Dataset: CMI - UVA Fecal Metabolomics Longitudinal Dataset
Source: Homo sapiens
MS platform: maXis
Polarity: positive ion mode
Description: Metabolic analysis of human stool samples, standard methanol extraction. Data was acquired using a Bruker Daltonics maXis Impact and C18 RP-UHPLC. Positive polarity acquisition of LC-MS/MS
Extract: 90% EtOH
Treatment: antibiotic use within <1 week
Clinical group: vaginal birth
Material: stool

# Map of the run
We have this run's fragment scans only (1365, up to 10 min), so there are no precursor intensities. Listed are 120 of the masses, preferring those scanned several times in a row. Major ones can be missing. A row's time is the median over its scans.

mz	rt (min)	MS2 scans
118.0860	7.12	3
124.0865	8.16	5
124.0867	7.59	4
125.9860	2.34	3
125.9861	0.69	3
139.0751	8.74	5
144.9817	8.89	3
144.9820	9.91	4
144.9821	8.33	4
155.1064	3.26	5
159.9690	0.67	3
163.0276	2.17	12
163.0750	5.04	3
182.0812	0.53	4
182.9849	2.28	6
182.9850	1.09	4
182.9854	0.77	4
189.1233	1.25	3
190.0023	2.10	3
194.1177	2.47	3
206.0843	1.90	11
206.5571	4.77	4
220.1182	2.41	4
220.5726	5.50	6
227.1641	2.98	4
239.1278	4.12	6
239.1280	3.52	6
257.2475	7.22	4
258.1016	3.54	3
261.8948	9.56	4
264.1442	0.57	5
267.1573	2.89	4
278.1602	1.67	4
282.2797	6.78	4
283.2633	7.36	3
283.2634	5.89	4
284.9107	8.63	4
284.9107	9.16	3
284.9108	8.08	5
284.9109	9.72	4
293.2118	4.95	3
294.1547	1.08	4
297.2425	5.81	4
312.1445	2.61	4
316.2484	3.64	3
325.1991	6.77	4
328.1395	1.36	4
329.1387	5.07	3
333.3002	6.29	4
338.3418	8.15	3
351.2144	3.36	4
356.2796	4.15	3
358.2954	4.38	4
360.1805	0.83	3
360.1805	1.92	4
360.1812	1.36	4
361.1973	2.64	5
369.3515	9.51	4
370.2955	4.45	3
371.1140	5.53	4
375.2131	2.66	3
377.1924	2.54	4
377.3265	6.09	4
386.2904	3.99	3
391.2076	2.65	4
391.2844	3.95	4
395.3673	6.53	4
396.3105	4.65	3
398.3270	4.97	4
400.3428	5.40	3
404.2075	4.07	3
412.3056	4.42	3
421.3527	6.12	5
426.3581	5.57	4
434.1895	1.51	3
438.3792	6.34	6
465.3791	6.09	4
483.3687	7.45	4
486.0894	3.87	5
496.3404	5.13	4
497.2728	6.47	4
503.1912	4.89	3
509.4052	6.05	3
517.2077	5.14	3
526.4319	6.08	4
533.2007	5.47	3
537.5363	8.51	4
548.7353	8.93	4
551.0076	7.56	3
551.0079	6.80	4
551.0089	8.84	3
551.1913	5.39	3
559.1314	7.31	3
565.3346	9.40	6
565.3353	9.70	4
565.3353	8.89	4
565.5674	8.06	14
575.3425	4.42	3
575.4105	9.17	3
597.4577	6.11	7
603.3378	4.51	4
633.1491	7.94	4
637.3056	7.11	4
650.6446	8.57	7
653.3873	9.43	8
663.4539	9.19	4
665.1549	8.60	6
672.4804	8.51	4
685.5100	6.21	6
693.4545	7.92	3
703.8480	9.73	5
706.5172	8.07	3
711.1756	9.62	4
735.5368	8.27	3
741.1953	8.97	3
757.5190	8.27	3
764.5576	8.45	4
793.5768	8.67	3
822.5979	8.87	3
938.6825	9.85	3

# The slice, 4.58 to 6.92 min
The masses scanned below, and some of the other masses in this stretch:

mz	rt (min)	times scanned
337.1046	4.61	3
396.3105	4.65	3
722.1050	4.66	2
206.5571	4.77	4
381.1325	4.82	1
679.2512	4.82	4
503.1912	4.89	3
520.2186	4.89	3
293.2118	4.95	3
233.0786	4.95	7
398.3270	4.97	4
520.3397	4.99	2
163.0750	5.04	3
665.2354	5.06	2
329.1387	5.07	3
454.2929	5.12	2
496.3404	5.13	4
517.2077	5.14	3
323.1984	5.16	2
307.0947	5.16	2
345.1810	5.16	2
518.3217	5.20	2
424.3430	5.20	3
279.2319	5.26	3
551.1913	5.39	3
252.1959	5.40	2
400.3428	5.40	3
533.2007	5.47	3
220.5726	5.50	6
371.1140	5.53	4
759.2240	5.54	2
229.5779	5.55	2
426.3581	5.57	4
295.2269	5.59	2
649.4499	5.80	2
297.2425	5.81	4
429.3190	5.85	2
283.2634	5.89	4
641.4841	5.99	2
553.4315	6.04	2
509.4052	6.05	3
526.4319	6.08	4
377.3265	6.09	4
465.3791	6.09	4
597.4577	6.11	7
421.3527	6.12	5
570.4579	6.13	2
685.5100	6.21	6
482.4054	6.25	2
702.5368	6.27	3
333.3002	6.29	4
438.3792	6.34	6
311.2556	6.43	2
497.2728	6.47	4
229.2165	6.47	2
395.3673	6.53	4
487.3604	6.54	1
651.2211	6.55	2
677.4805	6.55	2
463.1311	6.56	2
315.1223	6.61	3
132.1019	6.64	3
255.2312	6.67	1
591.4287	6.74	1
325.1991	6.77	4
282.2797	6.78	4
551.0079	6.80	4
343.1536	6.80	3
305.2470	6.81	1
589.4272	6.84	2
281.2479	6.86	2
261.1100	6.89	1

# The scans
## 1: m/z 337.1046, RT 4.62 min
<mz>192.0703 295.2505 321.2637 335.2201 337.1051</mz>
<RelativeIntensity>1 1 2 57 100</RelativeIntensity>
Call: Tentative composition C18H18NaO5+. This ion alone may not settle the call.

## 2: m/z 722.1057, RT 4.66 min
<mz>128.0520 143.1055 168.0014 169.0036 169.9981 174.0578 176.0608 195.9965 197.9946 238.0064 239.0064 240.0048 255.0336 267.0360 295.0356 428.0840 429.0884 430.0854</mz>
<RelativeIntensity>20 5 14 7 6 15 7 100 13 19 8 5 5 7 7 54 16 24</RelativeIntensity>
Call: Tentative composition C31H28Cl2F2N5O7S+. (p = 0.65).
Candidates for C31H27Cl2F2N5O7S [M+H]+, with the chance of each: Cc1onc(-c2c(F)cccc2Cl)c1C(=O)NCC(=O)N1C(CNC(=O)c2c(-c3c(F)cccc3Cl)noc2C)SC(C)(C)C1C(=O)O (in silico) (0.20); other (0.80)

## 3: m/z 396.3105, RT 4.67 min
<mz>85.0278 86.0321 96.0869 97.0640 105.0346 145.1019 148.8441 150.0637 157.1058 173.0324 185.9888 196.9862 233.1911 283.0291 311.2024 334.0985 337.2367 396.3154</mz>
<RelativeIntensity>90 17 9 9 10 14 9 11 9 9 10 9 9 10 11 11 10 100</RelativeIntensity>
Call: Mass differences fit C3H9N to 337.2367. By mass alone: 85.0278 C4H5O2+. No confident formula. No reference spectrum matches.

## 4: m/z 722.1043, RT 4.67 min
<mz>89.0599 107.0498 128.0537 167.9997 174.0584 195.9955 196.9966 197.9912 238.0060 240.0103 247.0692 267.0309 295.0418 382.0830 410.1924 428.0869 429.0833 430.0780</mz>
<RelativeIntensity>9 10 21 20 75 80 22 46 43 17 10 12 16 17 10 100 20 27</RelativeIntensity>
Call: Tentative composition C31H28Cl2F2N5O7S+. (p = 0.61).
Peak assignments: 128.0537 C6H10NS+
Candidates for C31H27Cl2F2N5O7S [M+H]+, with the chance of each: Cc1onc(-c2c(F)cccc2Cl)c1C(=O)NCC(=O)N1C(CNC(=O)c2c(-c3c(F)cccc3Cl)noc2C)SC(C)(C)C1C(=O)O (in silico) (0.21); other (0.79)

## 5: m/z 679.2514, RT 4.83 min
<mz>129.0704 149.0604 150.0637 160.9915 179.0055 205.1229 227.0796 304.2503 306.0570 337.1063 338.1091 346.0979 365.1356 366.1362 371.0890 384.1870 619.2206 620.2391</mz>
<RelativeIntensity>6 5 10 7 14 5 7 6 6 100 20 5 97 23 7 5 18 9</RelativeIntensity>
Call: Tentative composition C36H35N6O8+. (p = 0.57).
Peak assignments: 129.0704 C10H9+; 149.0604 C9H9O2+; 205.1229 C13H17O2+; 337.1063 C20H17O5+; 365.1356 C18H17N6O3+; 371.0890 C19H11N6O3+; 619.2206 C35H31N4O7+ (CH4N2O lost)

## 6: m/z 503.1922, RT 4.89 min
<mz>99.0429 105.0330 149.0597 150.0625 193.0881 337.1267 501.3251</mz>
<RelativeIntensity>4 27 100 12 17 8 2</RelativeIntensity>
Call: Ion C26H31O10+, likely [M+H]+ of C26H30O10; structure open. A better scan would help confirm this. (p = 0.72).
Peak assignments: 105.0330 C7H5O+; 149.0597 C9H9O2+; 337.1267 C17H21O7+ (C9H10O3 lost)
Candidates for C26H30O10 [M+H]+, with the chance of each: O=C(CCC(=O)OCCOCCOC(=O)c1ccccc1)OCCOCCOC(=O)c1ccccc1 (in silico) (0.11); other (0.89)

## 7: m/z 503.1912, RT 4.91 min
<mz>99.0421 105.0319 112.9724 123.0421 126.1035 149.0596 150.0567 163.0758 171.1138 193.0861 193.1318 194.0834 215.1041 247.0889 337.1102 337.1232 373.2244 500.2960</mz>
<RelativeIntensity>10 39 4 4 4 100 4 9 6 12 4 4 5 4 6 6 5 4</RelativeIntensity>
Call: Ion C26H31O10+, likely [M+H]+ of C26H30O10; structure open. A better scan would help confirm this. (p = 0.92).
Peak assignments: 149.0596 C9H9O2+; 163.0758 C10H11O2+; 193.0861 C11H13O3+; 337.1232 C24H17O2+
Candidates for C26H30O10 [M+H]+, with the chance of each: O=C(CCC(=O)OCCOCCOC(=O)c1ccccc1)OCCOCCOC(=O)c1ccccc1 (in silico) (0.20); other (0.80)

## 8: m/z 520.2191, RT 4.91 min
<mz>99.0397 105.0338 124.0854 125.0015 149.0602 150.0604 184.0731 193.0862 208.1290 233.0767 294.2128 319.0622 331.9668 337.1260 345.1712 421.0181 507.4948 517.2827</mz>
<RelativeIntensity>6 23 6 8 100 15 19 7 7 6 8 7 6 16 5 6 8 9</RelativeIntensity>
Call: Comes out with scan 6, and the two masses fit one molecule, C26H30O10, as [M+H]+ there and [M+NH4]+ here. The ion is then C26H34NO10+.
Peak assignments: 105.0338 C7H5O+; 149.0602 C9H9O2+; 193.0862 C11H13O3+
Candidates for C26H30O10 [M+NH4]+, with the chance of each: O=C(CCC(=O)OCCOCCOC(=O)c1ccccc1)OCCOCCOC(=O)c1ccccc1 (in silico) (0.17); other (0.83)

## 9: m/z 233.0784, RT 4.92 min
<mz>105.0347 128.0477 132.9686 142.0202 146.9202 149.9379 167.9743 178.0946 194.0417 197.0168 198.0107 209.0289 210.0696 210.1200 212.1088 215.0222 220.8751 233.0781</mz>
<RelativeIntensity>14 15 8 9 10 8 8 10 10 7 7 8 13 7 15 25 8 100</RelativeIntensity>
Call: Tentative composition C11H14NaO4+. A better scan would help confirm this.

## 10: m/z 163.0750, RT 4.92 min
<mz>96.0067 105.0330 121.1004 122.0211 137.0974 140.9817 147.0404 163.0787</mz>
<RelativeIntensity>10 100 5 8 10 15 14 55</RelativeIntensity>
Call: Tentative formulas, best first: C10H11O2+ 0.48. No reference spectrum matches.

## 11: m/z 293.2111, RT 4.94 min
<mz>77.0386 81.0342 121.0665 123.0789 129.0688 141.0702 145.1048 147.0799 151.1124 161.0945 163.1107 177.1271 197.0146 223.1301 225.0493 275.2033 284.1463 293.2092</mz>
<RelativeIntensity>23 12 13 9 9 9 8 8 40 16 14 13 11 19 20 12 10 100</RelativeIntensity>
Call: Composition C18H29O3+; not identified further.

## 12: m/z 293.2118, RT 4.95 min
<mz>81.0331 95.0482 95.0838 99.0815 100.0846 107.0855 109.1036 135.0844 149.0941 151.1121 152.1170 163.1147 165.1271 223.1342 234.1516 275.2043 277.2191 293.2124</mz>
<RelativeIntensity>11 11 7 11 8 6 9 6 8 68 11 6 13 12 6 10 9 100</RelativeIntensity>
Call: Composition C18H29O3+; not identified further. (p = 0.92).
Peak assignments: 81.0331 C5H5O+; 95.0482 C6H7O+ (C12H22O2 lost); 107.0855 C8H11+ (C10H18O3 lost); 151.1121 C10H15O+ (C8H14O2 lost); 165.1271 C11H17O+ (C7H12O2 lost); 293.2124 precursor

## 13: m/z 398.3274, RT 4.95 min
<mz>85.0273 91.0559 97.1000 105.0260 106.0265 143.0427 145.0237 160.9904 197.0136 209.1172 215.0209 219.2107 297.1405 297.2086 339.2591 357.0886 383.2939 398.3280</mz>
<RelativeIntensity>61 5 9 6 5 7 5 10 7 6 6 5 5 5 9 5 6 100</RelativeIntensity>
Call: Composition C23H44NO4+; not identified further. A better scan would help confirm this.

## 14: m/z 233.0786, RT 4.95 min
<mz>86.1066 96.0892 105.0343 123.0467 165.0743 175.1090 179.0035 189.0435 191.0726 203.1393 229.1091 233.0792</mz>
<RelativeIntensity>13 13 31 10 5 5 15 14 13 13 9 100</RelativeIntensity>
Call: Tentative composition C11H14NaO4+. A better scan would help confirm this.

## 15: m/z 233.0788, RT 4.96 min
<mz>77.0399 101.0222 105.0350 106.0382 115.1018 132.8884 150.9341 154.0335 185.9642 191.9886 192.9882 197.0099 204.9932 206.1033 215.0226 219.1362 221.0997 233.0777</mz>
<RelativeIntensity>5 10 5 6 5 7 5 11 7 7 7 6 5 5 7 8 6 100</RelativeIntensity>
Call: Tentative composition C11H14NaO4+. A better scan would help confirm this.

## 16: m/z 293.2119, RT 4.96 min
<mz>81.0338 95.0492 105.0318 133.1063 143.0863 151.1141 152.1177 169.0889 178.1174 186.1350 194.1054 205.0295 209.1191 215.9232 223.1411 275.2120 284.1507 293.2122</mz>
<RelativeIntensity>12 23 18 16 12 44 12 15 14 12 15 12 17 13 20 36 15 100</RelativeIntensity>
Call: Tentative composition C18H29O3+. A better scan would help confirm this. Some main peaks are unassigned, so the spectrum may be mixed.

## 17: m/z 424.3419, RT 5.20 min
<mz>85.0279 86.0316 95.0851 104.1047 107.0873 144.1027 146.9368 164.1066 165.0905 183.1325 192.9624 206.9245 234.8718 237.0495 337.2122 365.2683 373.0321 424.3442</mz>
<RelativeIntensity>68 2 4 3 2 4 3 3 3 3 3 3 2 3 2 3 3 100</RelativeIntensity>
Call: Lipid: CAR 18:2 (C25H45NO4, [M+H]+). The chain is known only by its carbons and double bonds.
Peak assignments: 85.0279 C4H5O2+; 95.0851 C7H11+; 144.1027 C7H14NO2+; 165.0905 C10H13O2+; 365.2683 C22H37O4+ (C3H9N lost); 424.3442 precursor

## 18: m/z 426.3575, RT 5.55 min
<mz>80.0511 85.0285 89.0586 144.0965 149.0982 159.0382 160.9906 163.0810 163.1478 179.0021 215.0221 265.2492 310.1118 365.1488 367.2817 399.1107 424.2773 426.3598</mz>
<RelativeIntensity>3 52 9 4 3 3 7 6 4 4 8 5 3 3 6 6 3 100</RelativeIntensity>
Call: Composition C25H48NO4+; not identified further. (p = 0.97). Class: Fatty Acyls.
Peak assignments: 85.0285 C4H5O2+; 163.1478 C12H19+; 426.3598 precursor

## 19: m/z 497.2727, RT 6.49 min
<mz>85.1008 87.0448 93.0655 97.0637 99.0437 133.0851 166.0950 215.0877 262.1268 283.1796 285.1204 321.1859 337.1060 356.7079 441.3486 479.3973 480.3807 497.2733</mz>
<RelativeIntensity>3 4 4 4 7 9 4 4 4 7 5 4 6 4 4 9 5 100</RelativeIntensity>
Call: Tentative composition C24H42NaO9+. This ion alone may not settle the call.

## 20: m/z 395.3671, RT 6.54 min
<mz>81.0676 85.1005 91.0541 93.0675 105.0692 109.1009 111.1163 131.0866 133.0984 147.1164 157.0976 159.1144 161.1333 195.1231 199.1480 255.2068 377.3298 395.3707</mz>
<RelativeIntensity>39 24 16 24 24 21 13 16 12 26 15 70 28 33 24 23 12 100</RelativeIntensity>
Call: By mass alone: 157.0976 C7H13N2O2+, 147.1164 C11H15+, 111.1163 C8H15+, 109.1009 C8H13+, 105.0692 C8H9+, 91.0541 C7H7+, 85.1005 C6H13+. Often a marker: 91.0541 (benzyl or tropylium); isomers are possible. No confident formula. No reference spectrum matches.

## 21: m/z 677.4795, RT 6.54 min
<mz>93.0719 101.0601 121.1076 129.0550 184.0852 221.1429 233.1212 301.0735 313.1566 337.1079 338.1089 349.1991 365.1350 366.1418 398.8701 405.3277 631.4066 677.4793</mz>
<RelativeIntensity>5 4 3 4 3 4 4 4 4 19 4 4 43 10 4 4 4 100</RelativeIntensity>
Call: By mass alone: 129.0550 C6H9O3+, 101.0601 C5H9O2+. No confident formula. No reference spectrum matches.

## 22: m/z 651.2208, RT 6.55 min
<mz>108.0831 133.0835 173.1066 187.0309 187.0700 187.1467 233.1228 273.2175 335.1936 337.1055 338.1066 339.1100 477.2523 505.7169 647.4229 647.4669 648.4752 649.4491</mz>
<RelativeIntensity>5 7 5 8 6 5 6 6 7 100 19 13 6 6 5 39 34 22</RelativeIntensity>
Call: Tentative composition C36H36NaO10+.

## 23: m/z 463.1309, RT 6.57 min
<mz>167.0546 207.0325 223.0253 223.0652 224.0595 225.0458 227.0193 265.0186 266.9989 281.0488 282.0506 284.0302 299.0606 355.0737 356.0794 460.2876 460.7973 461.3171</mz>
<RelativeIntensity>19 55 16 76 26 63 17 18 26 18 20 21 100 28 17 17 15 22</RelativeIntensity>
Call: No confident formula. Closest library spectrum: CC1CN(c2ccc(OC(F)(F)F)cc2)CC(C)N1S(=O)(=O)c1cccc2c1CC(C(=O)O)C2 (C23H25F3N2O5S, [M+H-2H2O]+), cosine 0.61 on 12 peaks; too weak to name it.

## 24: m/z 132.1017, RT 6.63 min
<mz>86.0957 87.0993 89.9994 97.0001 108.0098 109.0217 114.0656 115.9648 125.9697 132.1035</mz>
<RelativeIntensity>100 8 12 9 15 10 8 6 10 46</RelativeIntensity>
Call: Ion C6H14NO2+, likely [M+H]+ of C6H13NO2; structure open. (p = 0.89). Class: Carboxylic acids and derivatives. A better scan would help confirm this.
Peak assignments: 86.0957 C5H12N+ (CH2O2 lost)
Candidates for C6H13NO2 [M+H]+, with the chance of each: Isoleucine, CCC(C)C(N)C(=O)O (0.27); Leucine, CC(C)CC(N)C(=O)O (0.04); other (0.69)

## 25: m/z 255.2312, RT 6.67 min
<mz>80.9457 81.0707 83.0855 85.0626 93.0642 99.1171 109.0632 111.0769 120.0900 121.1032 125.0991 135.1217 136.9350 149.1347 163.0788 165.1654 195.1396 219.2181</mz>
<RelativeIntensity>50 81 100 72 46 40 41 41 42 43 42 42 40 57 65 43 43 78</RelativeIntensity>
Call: Tentative composition C16H31O2+. Some main peaks are unassigned, so the spectrum may be mixed.

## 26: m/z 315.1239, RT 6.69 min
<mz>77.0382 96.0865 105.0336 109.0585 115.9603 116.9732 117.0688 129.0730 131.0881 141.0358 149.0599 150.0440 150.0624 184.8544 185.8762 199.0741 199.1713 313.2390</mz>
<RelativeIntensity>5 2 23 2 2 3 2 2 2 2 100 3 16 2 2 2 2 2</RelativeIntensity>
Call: [M+H]+ of C18H18O5; probably Diethylene glycol dibenzoate, O=C(OCCOCCOC(=O)c1ccccc1)c1ccccc1 or a near isomer. (p = 0.85).
Peak assignments: 77.0382 C6H5+; 105.0336 C7H5O+; 149.0599 C9H9O2+ (C9H10O3 lost)
Candidates for C18H18O5 [M+H]+, with the chance of each: Diethylene glycol dibenzoate, O=C(OCCOCCOC(=O)c1ccccc1)c1ccccc1 (0.43); other (0.57)

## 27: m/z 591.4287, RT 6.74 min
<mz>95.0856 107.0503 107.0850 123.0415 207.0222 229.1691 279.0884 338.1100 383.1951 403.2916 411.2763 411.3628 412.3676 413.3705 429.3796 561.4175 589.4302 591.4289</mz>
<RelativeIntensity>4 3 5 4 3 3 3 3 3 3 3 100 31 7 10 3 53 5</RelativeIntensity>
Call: Ion C35H59O7+, likely [M+H]+ of C35H58O7; structure open. A better scan would help confirm this. (p = 0.72).
Peak assignments: 107.0850 C8H11+; 411.3628 C29H47O+ (C6H12O6 lost); 591.4289 precursor

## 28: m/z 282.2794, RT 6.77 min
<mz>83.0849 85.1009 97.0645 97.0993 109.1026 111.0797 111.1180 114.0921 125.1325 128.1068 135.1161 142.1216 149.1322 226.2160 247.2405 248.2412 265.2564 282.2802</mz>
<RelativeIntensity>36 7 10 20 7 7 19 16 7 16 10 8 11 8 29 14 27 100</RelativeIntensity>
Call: Ion C18H36NO+, likely [M+H]+ of C18H35NO; structure open.

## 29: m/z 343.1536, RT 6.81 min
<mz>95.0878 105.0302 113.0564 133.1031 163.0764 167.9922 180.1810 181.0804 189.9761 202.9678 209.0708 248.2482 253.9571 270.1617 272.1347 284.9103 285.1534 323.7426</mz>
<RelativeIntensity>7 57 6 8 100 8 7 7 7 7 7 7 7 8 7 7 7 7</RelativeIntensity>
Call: Tentative composition C20H23O5+.

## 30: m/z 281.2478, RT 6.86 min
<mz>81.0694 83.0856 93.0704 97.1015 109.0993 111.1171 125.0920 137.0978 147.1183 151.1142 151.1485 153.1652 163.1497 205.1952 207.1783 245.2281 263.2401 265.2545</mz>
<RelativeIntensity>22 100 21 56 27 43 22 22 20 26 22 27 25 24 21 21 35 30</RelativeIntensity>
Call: Composition C18H33O2+; not identified further.

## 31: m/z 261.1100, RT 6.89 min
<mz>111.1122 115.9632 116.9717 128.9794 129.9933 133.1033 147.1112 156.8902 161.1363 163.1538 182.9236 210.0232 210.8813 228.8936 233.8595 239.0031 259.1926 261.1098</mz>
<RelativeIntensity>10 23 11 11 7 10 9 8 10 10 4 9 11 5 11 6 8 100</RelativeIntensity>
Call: Tentative composition C13H18NaO4+. A better scan would help confirm this.

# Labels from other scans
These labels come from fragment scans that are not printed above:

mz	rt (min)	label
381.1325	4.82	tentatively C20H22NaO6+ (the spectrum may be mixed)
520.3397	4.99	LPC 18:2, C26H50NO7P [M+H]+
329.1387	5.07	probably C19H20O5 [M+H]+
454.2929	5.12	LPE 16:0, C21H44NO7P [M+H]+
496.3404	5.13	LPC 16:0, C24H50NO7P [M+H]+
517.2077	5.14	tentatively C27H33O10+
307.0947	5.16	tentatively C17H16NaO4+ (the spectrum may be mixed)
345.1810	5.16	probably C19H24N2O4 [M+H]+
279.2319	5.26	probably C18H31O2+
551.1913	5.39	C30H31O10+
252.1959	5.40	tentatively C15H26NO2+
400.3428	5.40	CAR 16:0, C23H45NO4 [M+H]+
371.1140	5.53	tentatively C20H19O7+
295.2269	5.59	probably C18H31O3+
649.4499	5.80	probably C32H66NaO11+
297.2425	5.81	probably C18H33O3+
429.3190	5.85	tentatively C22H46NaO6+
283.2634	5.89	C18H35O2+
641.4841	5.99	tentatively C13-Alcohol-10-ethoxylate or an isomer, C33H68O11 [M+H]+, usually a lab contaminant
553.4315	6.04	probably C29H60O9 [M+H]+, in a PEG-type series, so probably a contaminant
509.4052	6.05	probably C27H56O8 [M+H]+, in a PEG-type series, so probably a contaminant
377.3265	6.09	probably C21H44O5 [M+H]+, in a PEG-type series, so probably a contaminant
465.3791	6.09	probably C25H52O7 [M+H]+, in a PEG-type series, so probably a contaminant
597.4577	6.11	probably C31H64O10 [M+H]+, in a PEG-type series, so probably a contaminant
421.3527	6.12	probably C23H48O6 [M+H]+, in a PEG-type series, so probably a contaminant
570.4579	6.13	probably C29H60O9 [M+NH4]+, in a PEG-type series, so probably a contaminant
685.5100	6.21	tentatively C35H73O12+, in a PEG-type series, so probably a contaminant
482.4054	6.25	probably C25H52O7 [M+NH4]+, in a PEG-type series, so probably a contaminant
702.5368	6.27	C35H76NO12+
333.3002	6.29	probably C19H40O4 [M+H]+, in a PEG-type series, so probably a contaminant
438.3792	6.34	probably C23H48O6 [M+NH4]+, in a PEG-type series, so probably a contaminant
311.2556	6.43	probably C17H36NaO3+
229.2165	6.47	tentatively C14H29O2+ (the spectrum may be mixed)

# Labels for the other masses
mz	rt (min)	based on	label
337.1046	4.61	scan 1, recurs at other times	tentatively C18H18NaO5+ (perhaps background, or a peak's tail)
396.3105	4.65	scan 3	not assigned
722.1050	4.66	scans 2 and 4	tentatively C31H28Cl2F2N5O7S+
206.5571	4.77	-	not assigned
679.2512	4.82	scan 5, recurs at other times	tentatively C36H35N6O8+ (perhaps background, or a peak's tail)
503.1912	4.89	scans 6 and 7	probably C26H30O10 [M+H]+
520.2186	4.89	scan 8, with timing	probably [M+NH4]+ of the molecule that gives 503.1912 (C26H30O10)
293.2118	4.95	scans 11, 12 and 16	probably C18H29O3+
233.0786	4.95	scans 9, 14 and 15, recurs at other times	tentatively C11H14NaO4+ (perhaps background, or a peak's tail)
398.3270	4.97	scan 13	probably C23H44NO4+
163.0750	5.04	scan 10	not assigned
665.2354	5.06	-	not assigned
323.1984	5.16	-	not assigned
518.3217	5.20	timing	probably [M+Na]+ of the molecule that gives 496.3404 (LPC 16:0)
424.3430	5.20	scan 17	CAR 18:2, C25H45NO4 [M+H]+
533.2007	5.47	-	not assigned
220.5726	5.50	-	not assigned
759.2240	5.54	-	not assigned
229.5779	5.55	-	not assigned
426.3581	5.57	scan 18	C25H48NO4+
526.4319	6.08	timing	probably [M+NH4]+ of the molecule that gives 509.4052 (C27H56O8), in a PEG-type series, so probably a contaminant
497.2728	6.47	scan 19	tentatively C24H42NaO9+
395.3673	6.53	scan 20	not assigned
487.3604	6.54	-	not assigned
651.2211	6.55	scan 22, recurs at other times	tentatively C36H36NaO10+ (perhaps background, or a peak's tail)
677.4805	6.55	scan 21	not assigned
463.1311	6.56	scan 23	not assigned
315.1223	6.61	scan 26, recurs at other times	likely Diethylene glycol dibenzoate or an isomer, C18H18O5 [M+H]+, usually a lab contaminant (perhaps background, or a peak's tail)
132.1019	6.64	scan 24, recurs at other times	probably C6H13NO2 [M+H]+ (perhaps background, or a peak's tail)
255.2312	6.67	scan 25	tentatively C16H31O2+ (the spectrum may be mixed)
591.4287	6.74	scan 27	probably C35H58O7 [M+H]+
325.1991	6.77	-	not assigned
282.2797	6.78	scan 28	probably C18H35NO [M+H]+
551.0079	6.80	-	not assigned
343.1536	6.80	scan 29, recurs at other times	tentatively C20H23O5+ (perhaps background, or a peak's tail)
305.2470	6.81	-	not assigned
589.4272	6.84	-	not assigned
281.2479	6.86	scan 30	probably C18H33O2+
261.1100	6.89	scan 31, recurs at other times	tentatively C13H18NaO4+ (perhaps background, or a peak's tail)

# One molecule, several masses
- At 4.89 min, 2 masses probably come from one molecule, C26H30O10: 503.1912 [M+H]+ and 520.2186 [M+NH4]+.
- At 5.13 min, 2 masses probably come from one molecule, LPC 16:0 (C24H50NO7P): 496.3404 [M+H]+ and 518.3217 [M+Na]+.
- At 6.05 min, 2 masses probably come from one molecule, C27H56O8, in a PEG-type series, so probably a contaminant: 509.4052 [M+H]+ and 526.4319 [M+NH4]+.